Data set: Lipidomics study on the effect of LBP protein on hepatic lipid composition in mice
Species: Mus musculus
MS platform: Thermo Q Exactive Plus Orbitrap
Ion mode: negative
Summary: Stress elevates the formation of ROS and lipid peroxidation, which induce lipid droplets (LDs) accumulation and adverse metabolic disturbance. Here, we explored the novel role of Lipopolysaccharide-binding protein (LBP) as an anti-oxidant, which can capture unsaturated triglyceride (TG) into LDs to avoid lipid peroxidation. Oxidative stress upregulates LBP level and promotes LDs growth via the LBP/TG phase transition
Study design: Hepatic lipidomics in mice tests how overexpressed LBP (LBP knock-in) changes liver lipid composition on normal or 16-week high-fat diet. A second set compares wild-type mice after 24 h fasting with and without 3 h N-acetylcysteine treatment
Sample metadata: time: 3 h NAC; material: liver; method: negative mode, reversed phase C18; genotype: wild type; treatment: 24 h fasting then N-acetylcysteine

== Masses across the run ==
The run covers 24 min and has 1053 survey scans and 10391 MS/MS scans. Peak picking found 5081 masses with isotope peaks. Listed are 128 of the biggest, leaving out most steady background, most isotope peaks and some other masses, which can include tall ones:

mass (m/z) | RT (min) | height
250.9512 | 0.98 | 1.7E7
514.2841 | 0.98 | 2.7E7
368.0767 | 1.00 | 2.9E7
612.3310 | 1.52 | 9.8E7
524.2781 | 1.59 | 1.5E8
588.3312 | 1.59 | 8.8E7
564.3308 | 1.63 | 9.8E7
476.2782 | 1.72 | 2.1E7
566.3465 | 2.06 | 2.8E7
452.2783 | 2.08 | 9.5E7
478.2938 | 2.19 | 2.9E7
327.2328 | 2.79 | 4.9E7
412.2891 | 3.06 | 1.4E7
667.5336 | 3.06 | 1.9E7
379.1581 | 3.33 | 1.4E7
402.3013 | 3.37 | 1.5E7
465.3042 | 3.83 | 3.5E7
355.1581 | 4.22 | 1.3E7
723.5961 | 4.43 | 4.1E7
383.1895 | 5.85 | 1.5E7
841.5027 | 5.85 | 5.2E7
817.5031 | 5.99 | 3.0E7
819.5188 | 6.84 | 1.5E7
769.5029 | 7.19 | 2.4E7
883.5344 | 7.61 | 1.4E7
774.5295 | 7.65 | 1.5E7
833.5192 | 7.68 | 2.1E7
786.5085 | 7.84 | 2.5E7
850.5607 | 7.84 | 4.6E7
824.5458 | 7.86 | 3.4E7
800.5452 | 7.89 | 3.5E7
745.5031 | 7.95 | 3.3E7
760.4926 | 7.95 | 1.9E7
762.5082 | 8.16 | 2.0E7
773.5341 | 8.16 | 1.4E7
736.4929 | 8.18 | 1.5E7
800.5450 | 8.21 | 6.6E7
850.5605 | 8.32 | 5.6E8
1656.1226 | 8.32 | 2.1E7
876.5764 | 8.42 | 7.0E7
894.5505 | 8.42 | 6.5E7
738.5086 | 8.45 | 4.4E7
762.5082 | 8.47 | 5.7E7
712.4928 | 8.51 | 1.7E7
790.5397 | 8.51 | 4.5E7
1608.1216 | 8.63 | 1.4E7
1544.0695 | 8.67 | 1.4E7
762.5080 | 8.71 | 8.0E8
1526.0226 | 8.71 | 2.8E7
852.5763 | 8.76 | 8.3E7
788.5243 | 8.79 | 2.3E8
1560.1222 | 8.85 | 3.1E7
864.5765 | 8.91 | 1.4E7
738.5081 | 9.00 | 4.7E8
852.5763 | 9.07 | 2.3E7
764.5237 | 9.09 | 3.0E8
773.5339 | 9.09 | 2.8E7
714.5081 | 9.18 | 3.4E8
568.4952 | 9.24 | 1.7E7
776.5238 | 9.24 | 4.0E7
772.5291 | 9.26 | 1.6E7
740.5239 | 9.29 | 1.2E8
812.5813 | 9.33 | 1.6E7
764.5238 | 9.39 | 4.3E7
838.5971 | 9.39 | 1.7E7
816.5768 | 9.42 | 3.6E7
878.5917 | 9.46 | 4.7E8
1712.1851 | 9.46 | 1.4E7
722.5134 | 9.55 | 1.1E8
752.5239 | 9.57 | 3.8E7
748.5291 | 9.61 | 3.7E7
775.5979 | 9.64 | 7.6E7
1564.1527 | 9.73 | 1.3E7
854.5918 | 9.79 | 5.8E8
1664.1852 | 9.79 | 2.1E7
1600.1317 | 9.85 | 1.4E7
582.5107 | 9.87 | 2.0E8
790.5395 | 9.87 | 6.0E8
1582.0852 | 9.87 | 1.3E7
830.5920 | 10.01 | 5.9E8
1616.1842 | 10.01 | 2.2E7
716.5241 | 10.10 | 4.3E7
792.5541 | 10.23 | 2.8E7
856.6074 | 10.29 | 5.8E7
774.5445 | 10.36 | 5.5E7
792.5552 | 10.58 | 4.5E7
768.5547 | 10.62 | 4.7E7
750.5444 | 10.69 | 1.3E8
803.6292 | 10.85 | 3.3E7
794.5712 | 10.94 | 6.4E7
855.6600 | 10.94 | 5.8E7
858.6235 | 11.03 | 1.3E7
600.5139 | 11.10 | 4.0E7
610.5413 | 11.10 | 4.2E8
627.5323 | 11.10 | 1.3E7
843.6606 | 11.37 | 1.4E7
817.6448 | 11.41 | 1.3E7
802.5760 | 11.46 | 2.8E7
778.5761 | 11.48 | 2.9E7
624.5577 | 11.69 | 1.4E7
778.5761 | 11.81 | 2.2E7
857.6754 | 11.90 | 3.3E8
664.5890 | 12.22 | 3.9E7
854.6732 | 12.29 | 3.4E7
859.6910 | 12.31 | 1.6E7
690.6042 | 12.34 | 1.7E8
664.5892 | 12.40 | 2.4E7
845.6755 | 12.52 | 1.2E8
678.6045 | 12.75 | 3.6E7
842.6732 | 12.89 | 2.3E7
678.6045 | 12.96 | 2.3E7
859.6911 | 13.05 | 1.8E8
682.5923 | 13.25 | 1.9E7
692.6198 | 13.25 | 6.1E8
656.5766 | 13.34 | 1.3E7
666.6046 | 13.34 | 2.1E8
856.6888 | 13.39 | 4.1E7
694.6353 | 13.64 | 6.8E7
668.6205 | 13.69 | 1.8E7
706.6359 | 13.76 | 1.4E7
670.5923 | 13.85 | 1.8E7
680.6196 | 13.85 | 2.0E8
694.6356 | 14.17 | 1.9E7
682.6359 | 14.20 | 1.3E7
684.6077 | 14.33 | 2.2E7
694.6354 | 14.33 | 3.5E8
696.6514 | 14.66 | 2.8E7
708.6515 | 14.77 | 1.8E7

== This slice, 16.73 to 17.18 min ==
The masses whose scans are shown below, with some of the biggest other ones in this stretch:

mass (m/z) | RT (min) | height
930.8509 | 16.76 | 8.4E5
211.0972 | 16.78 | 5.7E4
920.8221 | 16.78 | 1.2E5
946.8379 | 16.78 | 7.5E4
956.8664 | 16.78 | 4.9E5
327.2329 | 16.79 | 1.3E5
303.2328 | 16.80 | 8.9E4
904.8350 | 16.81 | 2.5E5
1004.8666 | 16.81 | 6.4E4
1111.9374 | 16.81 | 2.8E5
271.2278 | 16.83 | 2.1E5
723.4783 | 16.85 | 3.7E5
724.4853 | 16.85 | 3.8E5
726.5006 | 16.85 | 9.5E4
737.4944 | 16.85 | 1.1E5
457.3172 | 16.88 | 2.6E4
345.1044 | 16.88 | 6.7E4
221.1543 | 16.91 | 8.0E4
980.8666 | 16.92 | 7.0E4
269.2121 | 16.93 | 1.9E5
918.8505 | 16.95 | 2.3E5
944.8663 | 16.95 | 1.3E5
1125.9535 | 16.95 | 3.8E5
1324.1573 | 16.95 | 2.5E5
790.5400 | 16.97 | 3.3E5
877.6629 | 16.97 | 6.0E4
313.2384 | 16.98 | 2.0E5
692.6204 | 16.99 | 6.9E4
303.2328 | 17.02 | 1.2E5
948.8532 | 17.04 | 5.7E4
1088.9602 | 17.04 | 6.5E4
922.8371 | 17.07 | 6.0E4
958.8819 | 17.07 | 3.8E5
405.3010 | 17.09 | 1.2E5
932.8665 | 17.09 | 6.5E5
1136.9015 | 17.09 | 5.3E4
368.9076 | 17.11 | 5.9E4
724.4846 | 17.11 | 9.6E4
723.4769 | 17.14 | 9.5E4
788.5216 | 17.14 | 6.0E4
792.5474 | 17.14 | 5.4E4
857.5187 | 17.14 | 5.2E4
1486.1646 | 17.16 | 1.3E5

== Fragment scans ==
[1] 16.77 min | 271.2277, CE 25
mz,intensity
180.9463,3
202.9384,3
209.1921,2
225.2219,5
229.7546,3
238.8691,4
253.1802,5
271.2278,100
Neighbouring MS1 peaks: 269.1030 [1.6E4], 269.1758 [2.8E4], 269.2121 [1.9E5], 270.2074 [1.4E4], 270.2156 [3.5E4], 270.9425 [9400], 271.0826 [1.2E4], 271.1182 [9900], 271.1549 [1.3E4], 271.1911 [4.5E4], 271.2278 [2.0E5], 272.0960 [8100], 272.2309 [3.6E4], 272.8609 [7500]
Tentative composition C16H31O3-.

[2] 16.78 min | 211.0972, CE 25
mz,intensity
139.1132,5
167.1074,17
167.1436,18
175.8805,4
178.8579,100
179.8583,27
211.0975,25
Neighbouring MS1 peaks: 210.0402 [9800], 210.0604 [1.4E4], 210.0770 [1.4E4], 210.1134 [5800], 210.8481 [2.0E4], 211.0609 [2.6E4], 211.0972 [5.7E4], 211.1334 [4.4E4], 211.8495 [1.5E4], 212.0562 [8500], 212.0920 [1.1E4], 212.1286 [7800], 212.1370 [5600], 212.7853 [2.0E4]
Formula: undetermined. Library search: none. The spectrum may be mixed.

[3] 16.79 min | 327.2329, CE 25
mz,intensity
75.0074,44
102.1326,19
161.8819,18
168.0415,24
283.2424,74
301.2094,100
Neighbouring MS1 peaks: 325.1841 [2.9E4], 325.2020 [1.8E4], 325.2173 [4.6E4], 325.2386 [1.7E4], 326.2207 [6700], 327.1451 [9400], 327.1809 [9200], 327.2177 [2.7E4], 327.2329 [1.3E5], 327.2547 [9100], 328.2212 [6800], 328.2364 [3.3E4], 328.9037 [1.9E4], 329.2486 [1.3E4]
Precursor loses CO2 to 283.2424. Formula: undetermined. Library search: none.

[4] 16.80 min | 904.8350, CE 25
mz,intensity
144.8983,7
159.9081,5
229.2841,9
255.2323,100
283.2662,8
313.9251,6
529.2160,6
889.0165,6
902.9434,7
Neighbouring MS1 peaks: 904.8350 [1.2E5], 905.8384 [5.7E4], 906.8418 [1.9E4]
Tentative composition C57H110NO6-.
Assigned peaks: 255.2323 C16H31O2-

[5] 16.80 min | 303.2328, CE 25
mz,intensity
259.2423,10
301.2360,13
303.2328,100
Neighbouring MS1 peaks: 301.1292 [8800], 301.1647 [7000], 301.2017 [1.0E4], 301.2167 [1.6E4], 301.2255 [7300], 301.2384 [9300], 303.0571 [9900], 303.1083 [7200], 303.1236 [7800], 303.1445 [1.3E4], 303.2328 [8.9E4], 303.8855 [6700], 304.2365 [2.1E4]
Tentative composition C20H31O2-. This scan alone may not settle the call.

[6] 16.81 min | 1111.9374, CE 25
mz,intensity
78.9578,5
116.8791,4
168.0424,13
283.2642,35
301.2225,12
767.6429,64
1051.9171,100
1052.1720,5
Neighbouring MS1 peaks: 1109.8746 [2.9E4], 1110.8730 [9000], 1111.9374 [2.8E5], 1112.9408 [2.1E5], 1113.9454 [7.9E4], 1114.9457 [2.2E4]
Tentative composition C65H128N2O9P-.
Chance of each structure for C64H127N2O7P [M+HCOO]-: CCCCCCCCCCCCC=CC(OC(=O)CCCCCCCCCCCCCCCCC)C(COP(=O)([O-])OCC[N+](C)(C)C)NC(=O)CCCCCCCCCCCCCCCCCCCCCCC 25% | other 75%
Assigned peaks: 1051.9171 C63H124N2O7P- loss of C2H4O2 | 767.6429 C45H88N2O5P- | 283.2642 C18H35O2- | 168.0424 C4H11NO4P-

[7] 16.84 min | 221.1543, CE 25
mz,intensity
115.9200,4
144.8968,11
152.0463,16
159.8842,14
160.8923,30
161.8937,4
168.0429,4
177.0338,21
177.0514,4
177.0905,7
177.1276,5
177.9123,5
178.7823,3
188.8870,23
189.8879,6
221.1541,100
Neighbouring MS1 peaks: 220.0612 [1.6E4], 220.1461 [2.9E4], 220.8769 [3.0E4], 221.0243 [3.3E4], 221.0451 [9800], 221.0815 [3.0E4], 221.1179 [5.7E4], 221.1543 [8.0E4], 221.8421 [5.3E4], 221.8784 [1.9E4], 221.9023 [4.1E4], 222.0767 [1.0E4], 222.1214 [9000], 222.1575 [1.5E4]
Tentative composition C14H21O2-. May be an in-source fragment. The spectrum may be mixed.

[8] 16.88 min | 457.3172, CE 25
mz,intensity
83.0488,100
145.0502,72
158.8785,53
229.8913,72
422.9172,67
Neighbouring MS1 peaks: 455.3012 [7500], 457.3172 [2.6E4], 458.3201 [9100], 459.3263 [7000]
Tentative composition C25H45O7-. Much of the strong signal is not assigned to this ion.

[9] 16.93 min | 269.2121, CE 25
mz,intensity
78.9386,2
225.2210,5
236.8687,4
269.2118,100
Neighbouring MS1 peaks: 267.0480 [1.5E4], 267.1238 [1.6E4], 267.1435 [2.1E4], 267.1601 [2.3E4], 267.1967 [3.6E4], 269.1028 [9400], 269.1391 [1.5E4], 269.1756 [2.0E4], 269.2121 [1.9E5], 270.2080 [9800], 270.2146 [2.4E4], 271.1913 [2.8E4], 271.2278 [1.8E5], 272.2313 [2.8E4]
Ion formula C16H29O3-; adduct and structure open. This scan alone may not settle the call.

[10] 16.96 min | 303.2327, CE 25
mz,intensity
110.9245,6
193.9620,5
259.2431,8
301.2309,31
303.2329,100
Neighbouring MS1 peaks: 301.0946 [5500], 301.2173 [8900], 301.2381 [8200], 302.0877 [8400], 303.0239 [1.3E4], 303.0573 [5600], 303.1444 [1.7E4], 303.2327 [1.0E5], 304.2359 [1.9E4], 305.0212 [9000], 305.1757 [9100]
Tentative composition C20H31O2-. This scan alone may not settle the call.

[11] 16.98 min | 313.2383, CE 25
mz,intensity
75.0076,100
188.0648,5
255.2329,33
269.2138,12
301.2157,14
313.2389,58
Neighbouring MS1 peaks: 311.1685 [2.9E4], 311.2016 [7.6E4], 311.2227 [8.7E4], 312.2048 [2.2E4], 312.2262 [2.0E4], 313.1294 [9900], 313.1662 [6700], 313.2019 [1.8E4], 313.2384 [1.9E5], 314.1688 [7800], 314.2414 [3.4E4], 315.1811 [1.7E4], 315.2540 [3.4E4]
Tentative composition C18H33O4-. This scan alone may not settle the call.

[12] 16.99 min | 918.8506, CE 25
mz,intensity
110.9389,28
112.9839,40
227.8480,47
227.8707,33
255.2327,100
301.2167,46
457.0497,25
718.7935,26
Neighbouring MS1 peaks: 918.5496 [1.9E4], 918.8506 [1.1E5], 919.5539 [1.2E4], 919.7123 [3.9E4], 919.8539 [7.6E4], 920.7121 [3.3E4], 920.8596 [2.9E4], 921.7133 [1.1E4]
Tentative composition C58H112NO6-. This scan alone may not settle the call.

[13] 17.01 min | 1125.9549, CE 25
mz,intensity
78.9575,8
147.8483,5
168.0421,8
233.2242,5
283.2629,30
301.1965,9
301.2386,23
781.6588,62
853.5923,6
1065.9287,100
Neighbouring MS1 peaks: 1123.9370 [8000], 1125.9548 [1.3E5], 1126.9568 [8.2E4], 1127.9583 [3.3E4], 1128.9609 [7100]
Tentatively CCCCCCCCCCCCCC=CC(OC(=O)CCCCCCCCCCCCCCCCC)C(COP(=O)([O-])OCC[N+](C)(C)C)NC(=O)CCCCCCCCCCCCCCCCCCCCCCC or a related isomer (C65H129N2O7P, [M+HCOO]-).
Chance of each structure for C65H129N2O7P [M+HCOO]-: CCCCCCCCCCCCCC=CC(OC(=O)CCCCCCCCCCCCCCCCC)C(COP(=O)([O-])OCC[N+](C)(C)C)NC(=O)CCCCCCCCCCCCCCCCCCCCCCC 16% | CCCCCCCCCCCC=CC(OC(=O)CCCCCCCCCCCCCCCCC)C(COP(=O)([O-])OCC[N+](C)(C)C)NC(=O)CCCCCCCCCCCCCCCCCCCCCCCCC 7% | other 77%
Assigned peaks: 1065.9287 C64H126N2O7P- loss of C2H4O2 | 781.6588 C46H90N2O5P- | 301.2386 C17H33O4- | 301.1965 C23H25- | 233.2242 C12H29N2O2- | 168.0421 C4H11NO4P-

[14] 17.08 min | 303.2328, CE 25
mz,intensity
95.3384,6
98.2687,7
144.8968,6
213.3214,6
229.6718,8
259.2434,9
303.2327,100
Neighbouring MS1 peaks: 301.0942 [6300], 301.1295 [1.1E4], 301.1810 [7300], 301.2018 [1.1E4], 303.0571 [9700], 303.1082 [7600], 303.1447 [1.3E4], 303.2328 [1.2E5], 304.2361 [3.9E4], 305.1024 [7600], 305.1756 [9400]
Tentative composition C20H31O2-. This scan alone may not settle the call.

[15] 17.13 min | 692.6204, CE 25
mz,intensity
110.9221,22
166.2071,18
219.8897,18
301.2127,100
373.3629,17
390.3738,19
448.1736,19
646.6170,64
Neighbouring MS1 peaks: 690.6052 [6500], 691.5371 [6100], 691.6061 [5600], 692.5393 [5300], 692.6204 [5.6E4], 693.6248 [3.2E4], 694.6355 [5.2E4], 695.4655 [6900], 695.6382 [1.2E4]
Tentative composition C43H82NO5-. Much of the strong signal is not assigned to this ion.

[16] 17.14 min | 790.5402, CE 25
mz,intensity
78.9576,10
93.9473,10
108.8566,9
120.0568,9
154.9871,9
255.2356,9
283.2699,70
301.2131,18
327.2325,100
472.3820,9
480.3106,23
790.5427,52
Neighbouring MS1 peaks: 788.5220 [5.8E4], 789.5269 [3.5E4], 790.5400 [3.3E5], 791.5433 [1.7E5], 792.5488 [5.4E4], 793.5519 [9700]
C45H77NO8P-; most likely C45H78NO8P as [M-H]-. No structure assigned. Likely class: Glycerophospholipids. This scan alone may not settle the call.
Assigned peaks: 790.5427 precursor | 480.3106 C30H42NO4- | 327.2325 C22H31O2-

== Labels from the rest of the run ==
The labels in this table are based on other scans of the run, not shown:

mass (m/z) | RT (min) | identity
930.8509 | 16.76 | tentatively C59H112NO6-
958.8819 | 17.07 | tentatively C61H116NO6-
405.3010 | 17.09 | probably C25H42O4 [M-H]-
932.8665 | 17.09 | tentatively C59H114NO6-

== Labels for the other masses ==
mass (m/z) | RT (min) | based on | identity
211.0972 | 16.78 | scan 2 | no label
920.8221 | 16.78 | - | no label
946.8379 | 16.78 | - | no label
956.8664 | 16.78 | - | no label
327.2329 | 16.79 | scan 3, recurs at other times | no label (perhaps background, or a peak's tail)
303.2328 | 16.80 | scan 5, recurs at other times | tentatively C20H31O2- (perhaps background, or a peak's tail)
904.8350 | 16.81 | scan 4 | tentatively C57H110NO6-
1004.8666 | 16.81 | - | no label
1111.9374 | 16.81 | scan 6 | tentatively C65H128N2O9P-
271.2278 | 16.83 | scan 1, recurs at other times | tentatively C16H31O3- (perhaps background, or a peak's tail)
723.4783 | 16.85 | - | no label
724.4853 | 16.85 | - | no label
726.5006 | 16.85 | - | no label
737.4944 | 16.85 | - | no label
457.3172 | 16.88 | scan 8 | tentatively C25H45O7- (the spectrum may be mixed)
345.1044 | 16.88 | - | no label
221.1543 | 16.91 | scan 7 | tentatively C14H21O2- (the spectrum may be mixed)
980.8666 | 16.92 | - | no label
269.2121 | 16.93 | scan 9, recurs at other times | probably C16H29O3- (perhaps background, or a peak's tail)
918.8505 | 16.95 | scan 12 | tentatively C58H112NO6-
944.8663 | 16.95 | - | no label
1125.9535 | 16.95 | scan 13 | tentatively CCCCCCCCCCCCCC=CC(OC(=O)CCCCCCCCCCCCCCCCC)C(COP(=O)([O-])OCC[N+](C)(C)C)NC(=O)CCCCCCCCCCCCCCCCCCCCCCC or an isomer, C65H129N2O7P [M+HCOO]-
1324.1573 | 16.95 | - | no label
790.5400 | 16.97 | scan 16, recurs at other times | probably C45H78NO8P [M-H]- (perhaps background, or a peak's tail)
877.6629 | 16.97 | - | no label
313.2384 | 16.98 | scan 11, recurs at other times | tentatively C18H33O4- (perhaps background, or a peak's tail)
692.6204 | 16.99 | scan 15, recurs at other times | tentatively C43H82NO5- (the spectrum may be mixed) (perhaps background, or a peak's tail)
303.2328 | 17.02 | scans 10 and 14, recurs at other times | tentatively C20H31O2- (perhaps background, or a peak's tail)
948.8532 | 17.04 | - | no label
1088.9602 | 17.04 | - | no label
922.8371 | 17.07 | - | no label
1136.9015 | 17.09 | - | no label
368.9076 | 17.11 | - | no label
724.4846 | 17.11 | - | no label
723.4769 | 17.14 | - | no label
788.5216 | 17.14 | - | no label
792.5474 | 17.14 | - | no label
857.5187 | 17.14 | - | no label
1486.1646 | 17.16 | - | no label